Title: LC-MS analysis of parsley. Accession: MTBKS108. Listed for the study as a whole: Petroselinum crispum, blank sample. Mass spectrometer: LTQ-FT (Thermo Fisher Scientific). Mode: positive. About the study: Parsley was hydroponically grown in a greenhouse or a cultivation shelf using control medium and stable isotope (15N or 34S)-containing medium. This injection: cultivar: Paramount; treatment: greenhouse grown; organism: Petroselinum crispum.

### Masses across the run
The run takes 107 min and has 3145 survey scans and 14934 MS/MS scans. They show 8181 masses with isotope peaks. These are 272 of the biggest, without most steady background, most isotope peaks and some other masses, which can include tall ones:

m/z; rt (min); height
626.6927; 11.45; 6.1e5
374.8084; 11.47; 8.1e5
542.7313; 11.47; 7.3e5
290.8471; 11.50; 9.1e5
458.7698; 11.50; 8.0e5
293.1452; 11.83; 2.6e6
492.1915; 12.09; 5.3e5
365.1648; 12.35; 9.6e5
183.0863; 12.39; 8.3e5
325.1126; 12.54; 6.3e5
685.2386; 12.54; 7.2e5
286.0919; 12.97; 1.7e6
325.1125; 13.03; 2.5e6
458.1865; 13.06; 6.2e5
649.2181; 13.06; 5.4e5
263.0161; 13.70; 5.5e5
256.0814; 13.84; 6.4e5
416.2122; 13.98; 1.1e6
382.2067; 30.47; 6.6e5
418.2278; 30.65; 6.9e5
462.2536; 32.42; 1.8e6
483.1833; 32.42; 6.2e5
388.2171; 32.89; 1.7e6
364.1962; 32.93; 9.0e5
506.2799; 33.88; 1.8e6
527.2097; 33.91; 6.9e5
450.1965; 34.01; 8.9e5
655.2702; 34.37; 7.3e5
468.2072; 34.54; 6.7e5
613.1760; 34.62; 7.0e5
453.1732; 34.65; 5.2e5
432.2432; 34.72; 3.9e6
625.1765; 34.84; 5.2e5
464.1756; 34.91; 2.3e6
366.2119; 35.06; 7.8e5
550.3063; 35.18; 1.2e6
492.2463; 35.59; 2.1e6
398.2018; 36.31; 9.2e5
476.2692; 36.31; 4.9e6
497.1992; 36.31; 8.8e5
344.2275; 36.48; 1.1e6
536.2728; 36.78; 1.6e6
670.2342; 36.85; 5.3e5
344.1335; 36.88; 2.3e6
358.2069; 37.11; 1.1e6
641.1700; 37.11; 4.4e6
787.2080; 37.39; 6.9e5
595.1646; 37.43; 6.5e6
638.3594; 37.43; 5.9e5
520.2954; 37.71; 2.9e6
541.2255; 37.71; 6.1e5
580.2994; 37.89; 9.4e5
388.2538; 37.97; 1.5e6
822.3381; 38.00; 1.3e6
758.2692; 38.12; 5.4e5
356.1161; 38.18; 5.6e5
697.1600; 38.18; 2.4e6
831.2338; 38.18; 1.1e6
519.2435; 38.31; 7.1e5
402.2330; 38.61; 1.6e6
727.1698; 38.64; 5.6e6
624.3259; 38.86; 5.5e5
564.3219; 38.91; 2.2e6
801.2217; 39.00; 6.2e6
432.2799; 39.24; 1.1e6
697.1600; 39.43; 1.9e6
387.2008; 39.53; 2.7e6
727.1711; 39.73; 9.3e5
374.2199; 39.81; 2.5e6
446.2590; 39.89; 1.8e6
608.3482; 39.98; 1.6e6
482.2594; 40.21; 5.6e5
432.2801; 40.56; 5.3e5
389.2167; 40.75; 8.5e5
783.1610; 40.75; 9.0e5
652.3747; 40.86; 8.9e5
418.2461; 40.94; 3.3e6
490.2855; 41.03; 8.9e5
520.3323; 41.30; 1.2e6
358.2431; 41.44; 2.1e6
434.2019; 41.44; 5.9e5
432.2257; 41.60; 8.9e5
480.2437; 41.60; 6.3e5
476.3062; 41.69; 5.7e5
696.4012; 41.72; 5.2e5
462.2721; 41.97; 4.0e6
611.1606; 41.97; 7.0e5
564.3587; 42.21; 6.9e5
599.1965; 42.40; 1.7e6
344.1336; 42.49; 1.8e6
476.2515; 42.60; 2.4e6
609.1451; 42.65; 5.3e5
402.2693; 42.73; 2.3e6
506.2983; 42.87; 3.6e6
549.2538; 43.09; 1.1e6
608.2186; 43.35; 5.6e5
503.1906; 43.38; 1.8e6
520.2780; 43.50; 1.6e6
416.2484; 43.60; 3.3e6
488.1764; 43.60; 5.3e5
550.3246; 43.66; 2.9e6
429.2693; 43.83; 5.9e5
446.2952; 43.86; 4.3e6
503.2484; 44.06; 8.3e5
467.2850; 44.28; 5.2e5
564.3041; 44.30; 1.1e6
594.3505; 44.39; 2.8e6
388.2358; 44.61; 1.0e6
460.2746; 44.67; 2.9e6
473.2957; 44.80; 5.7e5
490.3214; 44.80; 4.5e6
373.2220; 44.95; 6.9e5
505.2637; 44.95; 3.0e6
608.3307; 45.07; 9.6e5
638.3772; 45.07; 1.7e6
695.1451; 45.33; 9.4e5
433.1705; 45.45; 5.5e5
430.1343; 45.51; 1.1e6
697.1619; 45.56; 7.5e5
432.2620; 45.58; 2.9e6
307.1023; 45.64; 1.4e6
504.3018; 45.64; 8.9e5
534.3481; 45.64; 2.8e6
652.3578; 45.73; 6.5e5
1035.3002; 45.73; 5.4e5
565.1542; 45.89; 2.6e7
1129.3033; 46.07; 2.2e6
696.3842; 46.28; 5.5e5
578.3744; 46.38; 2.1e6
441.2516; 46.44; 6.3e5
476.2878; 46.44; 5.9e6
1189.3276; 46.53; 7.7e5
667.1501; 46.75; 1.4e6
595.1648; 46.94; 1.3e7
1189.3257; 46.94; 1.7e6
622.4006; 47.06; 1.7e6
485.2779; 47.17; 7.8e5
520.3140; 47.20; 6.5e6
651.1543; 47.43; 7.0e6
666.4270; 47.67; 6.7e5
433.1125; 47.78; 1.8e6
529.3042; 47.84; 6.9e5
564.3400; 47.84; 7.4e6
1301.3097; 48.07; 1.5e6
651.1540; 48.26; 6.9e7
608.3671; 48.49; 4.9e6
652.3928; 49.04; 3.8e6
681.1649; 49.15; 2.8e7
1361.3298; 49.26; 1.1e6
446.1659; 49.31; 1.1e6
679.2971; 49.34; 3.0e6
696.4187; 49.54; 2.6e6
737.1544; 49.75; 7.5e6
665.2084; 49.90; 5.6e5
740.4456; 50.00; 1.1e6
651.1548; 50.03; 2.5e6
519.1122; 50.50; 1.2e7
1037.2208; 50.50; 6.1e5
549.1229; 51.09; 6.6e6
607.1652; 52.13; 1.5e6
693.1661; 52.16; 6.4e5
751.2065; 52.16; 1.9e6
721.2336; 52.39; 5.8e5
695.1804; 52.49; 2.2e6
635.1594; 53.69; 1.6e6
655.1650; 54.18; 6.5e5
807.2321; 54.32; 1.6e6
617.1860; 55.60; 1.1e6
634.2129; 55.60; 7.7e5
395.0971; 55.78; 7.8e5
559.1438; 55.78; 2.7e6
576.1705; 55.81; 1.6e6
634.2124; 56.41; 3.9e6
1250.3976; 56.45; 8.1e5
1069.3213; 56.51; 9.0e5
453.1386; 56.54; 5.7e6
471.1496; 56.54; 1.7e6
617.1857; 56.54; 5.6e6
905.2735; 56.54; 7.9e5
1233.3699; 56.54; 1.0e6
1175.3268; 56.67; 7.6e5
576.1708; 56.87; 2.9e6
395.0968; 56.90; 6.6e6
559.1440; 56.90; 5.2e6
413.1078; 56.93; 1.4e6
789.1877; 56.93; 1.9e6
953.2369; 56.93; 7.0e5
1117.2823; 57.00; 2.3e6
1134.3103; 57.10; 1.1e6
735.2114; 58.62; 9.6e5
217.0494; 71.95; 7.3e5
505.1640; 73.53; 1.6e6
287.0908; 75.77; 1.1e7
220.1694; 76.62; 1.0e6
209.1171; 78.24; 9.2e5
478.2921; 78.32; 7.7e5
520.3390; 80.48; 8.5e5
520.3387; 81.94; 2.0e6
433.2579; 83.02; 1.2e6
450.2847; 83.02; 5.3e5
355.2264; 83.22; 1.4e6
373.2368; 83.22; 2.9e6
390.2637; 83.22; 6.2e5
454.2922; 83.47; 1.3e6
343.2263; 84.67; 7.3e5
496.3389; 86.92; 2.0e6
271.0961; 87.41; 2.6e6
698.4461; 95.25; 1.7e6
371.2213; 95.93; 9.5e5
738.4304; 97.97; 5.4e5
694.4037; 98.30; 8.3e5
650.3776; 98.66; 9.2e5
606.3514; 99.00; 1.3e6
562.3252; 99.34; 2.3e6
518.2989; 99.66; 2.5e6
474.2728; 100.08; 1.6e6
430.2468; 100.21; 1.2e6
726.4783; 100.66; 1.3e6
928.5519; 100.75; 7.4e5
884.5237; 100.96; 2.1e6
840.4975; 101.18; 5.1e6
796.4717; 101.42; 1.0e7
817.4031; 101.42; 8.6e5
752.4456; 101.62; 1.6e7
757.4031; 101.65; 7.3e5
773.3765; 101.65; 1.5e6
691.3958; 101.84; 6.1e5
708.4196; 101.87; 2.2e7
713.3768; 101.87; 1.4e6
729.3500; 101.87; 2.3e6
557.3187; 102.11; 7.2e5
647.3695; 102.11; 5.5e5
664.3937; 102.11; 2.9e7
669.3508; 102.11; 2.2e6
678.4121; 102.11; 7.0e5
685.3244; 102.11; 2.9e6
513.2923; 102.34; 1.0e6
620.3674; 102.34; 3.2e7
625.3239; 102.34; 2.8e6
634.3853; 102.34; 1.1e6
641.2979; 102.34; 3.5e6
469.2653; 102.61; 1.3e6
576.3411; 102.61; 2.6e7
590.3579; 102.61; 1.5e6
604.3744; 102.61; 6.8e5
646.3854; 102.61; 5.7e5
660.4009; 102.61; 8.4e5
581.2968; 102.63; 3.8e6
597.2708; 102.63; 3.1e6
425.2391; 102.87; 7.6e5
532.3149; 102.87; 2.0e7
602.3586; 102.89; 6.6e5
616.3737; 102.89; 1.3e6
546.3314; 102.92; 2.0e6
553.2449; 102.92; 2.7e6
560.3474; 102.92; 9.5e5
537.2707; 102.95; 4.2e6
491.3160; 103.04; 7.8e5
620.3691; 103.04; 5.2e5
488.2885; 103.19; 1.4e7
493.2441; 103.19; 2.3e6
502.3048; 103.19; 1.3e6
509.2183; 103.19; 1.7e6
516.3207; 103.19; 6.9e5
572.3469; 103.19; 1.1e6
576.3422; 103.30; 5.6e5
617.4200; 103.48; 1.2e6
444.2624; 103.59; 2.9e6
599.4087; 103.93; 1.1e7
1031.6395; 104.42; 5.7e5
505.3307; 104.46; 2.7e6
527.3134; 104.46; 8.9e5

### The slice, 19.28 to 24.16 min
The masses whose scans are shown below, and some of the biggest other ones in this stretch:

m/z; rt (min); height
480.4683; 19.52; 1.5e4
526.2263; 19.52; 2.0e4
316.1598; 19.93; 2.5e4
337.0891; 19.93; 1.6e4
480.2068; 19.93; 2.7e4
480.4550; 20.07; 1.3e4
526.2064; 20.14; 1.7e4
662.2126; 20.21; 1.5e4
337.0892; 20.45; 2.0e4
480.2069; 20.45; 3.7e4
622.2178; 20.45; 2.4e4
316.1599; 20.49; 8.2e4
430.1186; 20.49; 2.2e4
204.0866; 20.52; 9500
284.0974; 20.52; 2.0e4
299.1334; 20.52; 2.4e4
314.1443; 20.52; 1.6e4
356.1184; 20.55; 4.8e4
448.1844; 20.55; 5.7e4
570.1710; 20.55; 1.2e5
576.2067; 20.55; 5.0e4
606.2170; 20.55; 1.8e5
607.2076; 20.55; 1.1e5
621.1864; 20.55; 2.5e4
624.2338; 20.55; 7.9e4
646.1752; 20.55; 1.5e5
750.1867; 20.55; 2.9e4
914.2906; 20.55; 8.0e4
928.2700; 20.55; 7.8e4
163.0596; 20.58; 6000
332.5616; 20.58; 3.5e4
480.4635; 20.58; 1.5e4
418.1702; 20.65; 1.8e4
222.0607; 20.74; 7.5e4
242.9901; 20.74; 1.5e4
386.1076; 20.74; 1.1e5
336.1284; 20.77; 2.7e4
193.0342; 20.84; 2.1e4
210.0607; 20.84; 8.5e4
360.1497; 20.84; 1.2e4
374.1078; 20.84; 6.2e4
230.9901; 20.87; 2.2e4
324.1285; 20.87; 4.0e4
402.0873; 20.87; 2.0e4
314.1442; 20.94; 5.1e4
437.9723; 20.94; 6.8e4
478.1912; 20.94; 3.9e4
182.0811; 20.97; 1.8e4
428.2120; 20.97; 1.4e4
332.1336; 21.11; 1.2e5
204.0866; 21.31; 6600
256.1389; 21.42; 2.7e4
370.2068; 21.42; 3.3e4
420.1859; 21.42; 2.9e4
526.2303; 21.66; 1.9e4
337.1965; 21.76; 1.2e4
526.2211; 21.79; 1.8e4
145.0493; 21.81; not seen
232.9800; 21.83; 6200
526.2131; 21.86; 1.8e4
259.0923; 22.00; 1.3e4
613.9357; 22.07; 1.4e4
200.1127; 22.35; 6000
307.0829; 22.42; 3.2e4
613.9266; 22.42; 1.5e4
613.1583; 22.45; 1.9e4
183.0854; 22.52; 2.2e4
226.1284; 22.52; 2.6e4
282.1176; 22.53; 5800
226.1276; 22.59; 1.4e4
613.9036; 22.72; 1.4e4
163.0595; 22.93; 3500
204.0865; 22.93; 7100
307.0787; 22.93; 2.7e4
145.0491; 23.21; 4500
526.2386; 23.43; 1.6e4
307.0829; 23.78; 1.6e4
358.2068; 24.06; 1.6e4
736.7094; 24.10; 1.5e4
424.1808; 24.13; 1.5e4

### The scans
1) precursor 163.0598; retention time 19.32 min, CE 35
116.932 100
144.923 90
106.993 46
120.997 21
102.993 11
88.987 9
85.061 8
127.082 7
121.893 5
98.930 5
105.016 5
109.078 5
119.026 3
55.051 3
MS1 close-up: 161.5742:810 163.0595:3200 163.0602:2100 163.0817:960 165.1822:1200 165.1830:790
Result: Tentative composition C6H11O5+. This scan alone may not settle the call. Much of the strong signal is not assigned to this ion.

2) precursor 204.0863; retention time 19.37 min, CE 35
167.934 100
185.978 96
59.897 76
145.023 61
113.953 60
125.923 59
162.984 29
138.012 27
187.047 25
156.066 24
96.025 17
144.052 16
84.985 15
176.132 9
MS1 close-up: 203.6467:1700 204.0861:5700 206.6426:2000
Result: Composition C8H14NO5+; not identified further. This scan alone may not settle the call. Much of the strong signal is not assigned to this ion.

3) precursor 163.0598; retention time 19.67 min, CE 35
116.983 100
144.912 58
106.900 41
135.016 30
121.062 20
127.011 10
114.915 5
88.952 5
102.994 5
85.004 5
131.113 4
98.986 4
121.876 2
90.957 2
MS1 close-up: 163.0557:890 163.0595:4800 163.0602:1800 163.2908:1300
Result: Tentative composition C6H11O5+. This scan alone may not settle the call. Much of the strong signal is not assigned to this ion.

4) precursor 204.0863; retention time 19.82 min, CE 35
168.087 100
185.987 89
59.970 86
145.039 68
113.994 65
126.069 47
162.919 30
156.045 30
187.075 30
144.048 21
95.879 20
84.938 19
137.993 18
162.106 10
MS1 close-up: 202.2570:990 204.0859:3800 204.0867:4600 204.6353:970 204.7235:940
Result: Composition C8H14NO5+; not identified further. This scan alone may not settle the call. Much of the strong signal is not assigned to this ion. The spectrum may be mixed.

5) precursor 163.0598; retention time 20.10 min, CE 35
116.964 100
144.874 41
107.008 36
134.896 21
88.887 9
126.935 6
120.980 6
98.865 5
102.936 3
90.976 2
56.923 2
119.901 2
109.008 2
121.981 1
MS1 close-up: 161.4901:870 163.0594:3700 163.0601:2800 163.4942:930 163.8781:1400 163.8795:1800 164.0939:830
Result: Tentative composition C6H11O5+. Another ion of the same compound would help confirm this. Much of the strong signal is not assigned to this ion. The spectrum may be mixed.

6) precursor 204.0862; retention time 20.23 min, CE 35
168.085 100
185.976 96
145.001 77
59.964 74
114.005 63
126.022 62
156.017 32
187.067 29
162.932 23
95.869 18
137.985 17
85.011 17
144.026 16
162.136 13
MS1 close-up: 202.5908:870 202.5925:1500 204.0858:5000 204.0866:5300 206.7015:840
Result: Composition C8H14NO5+; not identified further. This scan alone may not settle the call. Much of the strong signal is not assigned to this ion.

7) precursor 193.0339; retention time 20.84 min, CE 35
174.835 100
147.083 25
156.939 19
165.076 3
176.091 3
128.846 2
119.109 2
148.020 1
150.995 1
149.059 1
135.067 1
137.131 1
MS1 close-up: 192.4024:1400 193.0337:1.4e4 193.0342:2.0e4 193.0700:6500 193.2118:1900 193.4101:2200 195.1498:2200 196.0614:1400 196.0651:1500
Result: Tentative composition C6H9O7+. Another ion of the same compound would help confirm this. Much of the strong signal is not assigned to this ion. The spectrum may be mixed.

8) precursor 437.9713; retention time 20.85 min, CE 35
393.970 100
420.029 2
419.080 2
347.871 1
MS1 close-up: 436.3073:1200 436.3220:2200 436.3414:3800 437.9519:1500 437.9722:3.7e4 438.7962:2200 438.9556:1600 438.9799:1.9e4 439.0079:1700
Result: Likely inorganic or metal-containing ion.

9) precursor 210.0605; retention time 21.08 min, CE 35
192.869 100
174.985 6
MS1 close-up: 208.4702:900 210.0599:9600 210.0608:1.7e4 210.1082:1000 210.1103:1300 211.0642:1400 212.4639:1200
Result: Composition C6H12NO7+; not identified further. This scan alone may not settle the call. Much of the strong signal is not assigned to this ion.

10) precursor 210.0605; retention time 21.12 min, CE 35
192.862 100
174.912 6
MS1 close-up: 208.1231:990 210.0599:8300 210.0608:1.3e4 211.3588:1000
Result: Composition C6H12NO7+; not identified further. This scan alone may not settle the call. Much of the strong signal is not assigned to this ion.

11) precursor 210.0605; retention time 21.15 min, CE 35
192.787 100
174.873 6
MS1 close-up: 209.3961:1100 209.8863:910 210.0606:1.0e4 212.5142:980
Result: Composition C6H12NO7+; not identified further. This scan alone may not settle the call. Much of the strong signal is not assigned to this ion.

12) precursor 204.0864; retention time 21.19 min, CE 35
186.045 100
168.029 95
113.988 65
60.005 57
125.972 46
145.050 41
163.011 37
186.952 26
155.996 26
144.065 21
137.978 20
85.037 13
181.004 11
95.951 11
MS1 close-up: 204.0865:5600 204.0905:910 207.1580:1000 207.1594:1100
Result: Neutral losses: C2H4O2 to 144.065.

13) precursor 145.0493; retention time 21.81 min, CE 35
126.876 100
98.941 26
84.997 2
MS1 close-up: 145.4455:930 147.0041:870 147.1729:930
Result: Tentative composition C6H9O4+. Much of the strong signal is not assigned to this ion.

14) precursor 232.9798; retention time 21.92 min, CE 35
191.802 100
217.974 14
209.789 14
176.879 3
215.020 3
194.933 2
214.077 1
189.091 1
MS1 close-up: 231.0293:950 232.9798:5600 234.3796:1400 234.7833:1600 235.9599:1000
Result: Likely inorganic or metal-containing ion.

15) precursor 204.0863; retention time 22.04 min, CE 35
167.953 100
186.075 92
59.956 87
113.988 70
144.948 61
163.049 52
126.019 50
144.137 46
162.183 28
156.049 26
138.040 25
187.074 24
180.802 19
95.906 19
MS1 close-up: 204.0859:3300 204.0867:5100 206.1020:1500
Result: Neutral losses: H2O to 186.075. Tentative composition C8H14NO5+. This scan alone may not settle the call. Much of the strong signal is not assigned to this ion.

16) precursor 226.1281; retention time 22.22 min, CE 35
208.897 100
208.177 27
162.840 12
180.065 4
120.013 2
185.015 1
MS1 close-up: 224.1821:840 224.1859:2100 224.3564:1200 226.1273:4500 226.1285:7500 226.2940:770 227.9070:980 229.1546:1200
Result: Tentative composition C8H20NO6+. This scan alone may not settle the call. Much of the strong signal is not assigned to this ion.

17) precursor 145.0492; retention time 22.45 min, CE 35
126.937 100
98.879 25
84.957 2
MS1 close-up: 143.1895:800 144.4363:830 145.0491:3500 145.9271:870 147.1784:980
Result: Composition C6H9O4+; not identified further. This scan alone may not settle the call. Much of the strong signal is not assigned to this ion.

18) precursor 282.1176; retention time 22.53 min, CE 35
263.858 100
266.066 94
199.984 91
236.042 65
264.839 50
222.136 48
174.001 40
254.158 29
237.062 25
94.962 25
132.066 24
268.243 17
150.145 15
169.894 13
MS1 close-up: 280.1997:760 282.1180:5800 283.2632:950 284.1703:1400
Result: Not annotated.

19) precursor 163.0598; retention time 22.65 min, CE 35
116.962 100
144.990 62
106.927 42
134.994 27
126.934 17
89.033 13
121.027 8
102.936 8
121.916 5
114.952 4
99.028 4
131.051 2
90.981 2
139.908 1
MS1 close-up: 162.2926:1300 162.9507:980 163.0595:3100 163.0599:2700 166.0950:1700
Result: Tentative composition C6H11O5+. This scan alone may not settle the call. Much of the strong signal is not assigned to this ion. The spectrum may be mixed.

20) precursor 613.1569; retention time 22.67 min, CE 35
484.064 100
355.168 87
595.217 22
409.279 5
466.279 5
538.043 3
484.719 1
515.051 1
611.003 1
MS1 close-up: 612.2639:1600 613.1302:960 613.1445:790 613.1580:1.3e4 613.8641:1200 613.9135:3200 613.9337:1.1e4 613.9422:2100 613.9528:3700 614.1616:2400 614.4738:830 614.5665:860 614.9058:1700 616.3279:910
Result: Formula candidates: C30H29O14+ 0.23. The spectrum may be mixed.

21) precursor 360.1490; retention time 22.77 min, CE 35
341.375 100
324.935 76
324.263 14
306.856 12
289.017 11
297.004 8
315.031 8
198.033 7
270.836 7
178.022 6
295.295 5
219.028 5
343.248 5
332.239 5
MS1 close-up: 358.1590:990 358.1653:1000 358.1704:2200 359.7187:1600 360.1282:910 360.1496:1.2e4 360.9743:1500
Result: Tentative composition C12H26NO11+. This scan alone may not settle the call. Much of the strong signal is not assigned to this ion.

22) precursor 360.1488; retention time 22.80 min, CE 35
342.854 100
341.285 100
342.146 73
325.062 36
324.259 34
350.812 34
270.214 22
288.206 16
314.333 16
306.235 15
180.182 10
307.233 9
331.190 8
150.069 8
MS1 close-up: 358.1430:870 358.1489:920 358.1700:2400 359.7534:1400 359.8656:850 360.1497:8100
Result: Tentative composition C12H26NO11+. This scan alone may not settle the call. Much of the strong signal is not assigned to this ion.

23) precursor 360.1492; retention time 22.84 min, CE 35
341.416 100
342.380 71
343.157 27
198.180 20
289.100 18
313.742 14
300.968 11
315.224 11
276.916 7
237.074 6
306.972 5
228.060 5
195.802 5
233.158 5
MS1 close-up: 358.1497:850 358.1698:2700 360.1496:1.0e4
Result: Tentative composition C12H26NO11+. This scan alone may not settle the call. Much of the strong signal is not assigned to this ion.

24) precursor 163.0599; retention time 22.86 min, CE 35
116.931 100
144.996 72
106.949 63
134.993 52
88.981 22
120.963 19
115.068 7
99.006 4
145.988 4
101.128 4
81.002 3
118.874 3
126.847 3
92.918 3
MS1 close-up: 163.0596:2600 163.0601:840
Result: Tentative composition C6H11O5+. This scan alone may not settle the call. Much of the strong signal is not assigned to this ion.

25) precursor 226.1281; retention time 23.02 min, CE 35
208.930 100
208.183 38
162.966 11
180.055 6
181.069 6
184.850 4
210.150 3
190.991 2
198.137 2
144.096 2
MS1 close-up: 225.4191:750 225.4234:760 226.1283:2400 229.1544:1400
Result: Tentative composition C8H20NO6+. Another ion of the same compound would help confirm this. Much of the strong signal is not assigned to this ion.

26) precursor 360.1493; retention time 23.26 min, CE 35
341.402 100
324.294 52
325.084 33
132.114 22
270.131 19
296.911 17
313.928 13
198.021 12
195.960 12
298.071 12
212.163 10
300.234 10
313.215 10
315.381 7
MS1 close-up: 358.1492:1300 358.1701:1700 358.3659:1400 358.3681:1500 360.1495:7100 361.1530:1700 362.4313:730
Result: Unassigned.

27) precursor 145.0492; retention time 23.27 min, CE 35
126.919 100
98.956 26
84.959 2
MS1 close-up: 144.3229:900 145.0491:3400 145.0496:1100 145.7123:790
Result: Composition C6H9O4+; not identified further. This scan alone may not settle the call. Much of the strong signal is not assigned to this ion.

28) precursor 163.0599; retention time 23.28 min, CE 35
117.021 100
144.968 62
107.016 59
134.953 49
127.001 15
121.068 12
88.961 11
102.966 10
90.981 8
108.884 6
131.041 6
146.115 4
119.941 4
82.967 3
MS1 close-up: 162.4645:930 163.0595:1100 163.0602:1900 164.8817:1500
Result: Tentative composition C6H11O5+. Much of the strong signal is not assigned to this ion. The spectrum may be mixed.

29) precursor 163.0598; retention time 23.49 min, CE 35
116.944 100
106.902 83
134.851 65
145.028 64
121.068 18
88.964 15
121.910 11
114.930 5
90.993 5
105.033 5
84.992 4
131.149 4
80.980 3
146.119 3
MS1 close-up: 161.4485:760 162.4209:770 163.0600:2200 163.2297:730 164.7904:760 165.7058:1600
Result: Tentative composition C6H11O5+. Another ion of the same compound would help confirm this. Much of the strong signal is not assigned to this ion.

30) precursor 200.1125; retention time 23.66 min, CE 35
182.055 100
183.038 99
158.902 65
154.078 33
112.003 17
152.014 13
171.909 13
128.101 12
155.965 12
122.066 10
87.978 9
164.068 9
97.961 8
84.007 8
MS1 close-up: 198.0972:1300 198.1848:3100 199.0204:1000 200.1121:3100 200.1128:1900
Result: Neutral losses: C6H6 to 122.066.

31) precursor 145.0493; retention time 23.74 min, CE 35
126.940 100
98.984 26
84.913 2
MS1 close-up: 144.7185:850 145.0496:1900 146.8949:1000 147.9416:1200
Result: Tentative composition C6H9O4+. Much of the strong signal is not assigned to this ion.

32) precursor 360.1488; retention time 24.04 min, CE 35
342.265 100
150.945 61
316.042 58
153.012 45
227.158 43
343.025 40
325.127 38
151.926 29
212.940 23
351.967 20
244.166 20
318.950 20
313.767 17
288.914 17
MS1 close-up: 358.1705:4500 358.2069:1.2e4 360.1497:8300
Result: Tentative composition C12H26NO11+. This scan alone may not settle the call. Much of the strong signal is not assigned to this ion.

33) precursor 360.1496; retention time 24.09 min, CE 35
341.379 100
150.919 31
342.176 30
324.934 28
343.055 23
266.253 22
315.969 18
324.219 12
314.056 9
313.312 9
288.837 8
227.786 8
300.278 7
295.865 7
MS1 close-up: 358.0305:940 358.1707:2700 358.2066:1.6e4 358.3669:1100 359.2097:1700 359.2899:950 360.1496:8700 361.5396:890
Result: Tentative composition C12H26NO11+. This scan alone may not settle the call. Much of the strong signal is not assigned to this ion.

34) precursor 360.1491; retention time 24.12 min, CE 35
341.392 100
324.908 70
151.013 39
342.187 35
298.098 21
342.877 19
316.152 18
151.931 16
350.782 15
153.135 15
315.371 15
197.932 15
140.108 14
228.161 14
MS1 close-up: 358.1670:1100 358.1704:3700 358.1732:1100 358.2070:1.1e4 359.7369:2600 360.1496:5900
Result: Tentative composition C12H26NO11+. This scan alone may not settle the call. Much of the strong signal is not assigned to this ion.

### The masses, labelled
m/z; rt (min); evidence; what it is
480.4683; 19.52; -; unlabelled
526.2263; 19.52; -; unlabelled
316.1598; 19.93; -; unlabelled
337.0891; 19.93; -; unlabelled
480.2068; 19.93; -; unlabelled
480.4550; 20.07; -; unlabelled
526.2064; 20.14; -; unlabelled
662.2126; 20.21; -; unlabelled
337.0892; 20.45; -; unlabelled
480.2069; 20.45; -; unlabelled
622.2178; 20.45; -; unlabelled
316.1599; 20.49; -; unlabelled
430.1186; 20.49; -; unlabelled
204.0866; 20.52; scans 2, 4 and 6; probably C8H14NO5+ (the spectrum may be mixed)
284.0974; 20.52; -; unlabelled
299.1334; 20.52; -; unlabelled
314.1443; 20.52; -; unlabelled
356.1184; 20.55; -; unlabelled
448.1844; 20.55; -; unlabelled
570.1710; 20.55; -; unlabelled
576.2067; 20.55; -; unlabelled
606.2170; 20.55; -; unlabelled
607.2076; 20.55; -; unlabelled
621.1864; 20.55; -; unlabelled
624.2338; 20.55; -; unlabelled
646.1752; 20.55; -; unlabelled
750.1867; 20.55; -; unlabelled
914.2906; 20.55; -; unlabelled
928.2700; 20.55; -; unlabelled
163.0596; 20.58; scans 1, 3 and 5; tentatively C6H11O5+ (the spectrum may be mixed)
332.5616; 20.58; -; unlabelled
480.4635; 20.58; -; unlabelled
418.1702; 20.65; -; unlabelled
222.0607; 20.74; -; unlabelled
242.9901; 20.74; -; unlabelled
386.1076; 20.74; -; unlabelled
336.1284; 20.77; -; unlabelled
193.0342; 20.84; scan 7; tentatively C6H9O7+ (the spectrum may be mixed)
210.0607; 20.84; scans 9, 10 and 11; probably C6H12NO7+ (the spectrum may be mixed), which with 230.9901 and 402.0873 fits [M+NH4]+ of C6H8O7
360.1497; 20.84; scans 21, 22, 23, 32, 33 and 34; tentatively C12H26NO11+ (the spectrum may be mixed)
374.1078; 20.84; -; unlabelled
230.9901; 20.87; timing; probably [M+K]+ of the molecule that gives 210.0607 (C6H8O7)
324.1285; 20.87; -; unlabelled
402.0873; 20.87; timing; probably [2M+NH4]+ of the molecule that gives 210.0607 (C6H8O7)
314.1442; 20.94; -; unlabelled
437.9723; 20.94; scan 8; probably an inorganic or metal-containing ion
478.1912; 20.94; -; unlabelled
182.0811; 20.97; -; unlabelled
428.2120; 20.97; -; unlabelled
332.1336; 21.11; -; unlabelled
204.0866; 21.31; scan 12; unlabelled
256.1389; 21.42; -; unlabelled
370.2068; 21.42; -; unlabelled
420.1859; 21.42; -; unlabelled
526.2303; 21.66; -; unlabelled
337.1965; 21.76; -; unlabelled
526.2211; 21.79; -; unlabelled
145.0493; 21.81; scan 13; tentatively C6H9O4+ (the spectrum may be mixed) (not in the survey scan, so doubtful)
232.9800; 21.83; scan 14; probably an inorganic or metal-containing ion
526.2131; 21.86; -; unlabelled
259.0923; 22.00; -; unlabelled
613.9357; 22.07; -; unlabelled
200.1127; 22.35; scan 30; unlabelled
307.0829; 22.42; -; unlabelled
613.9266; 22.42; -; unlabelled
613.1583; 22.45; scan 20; unlabelled
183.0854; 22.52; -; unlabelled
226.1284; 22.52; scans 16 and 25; tentatively C8H20NO6+ (the spectrum may be mixed)
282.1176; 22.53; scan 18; unlabelled
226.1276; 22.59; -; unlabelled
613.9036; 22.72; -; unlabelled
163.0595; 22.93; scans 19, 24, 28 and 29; tentatively C6H11O5+ (the spectrum may be mixed)
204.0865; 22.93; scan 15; tentatively C8H14NO5+ (the spectrum may be mixed)
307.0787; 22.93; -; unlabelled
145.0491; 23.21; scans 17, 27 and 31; probably C6H9O4+ (the spectrum may be mixed)
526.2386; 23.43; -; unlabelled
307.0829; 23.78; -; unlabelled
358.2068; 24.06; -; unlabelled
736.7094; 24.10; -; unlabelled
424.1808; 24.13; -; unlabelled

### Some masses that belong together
- At 20.84 min, 3 masses probably come from one molecule, C6H8O7: 210.0607 [M+NH4]+, 230.9901 [M+K]+ and 402.0873 [2M+NH4]+.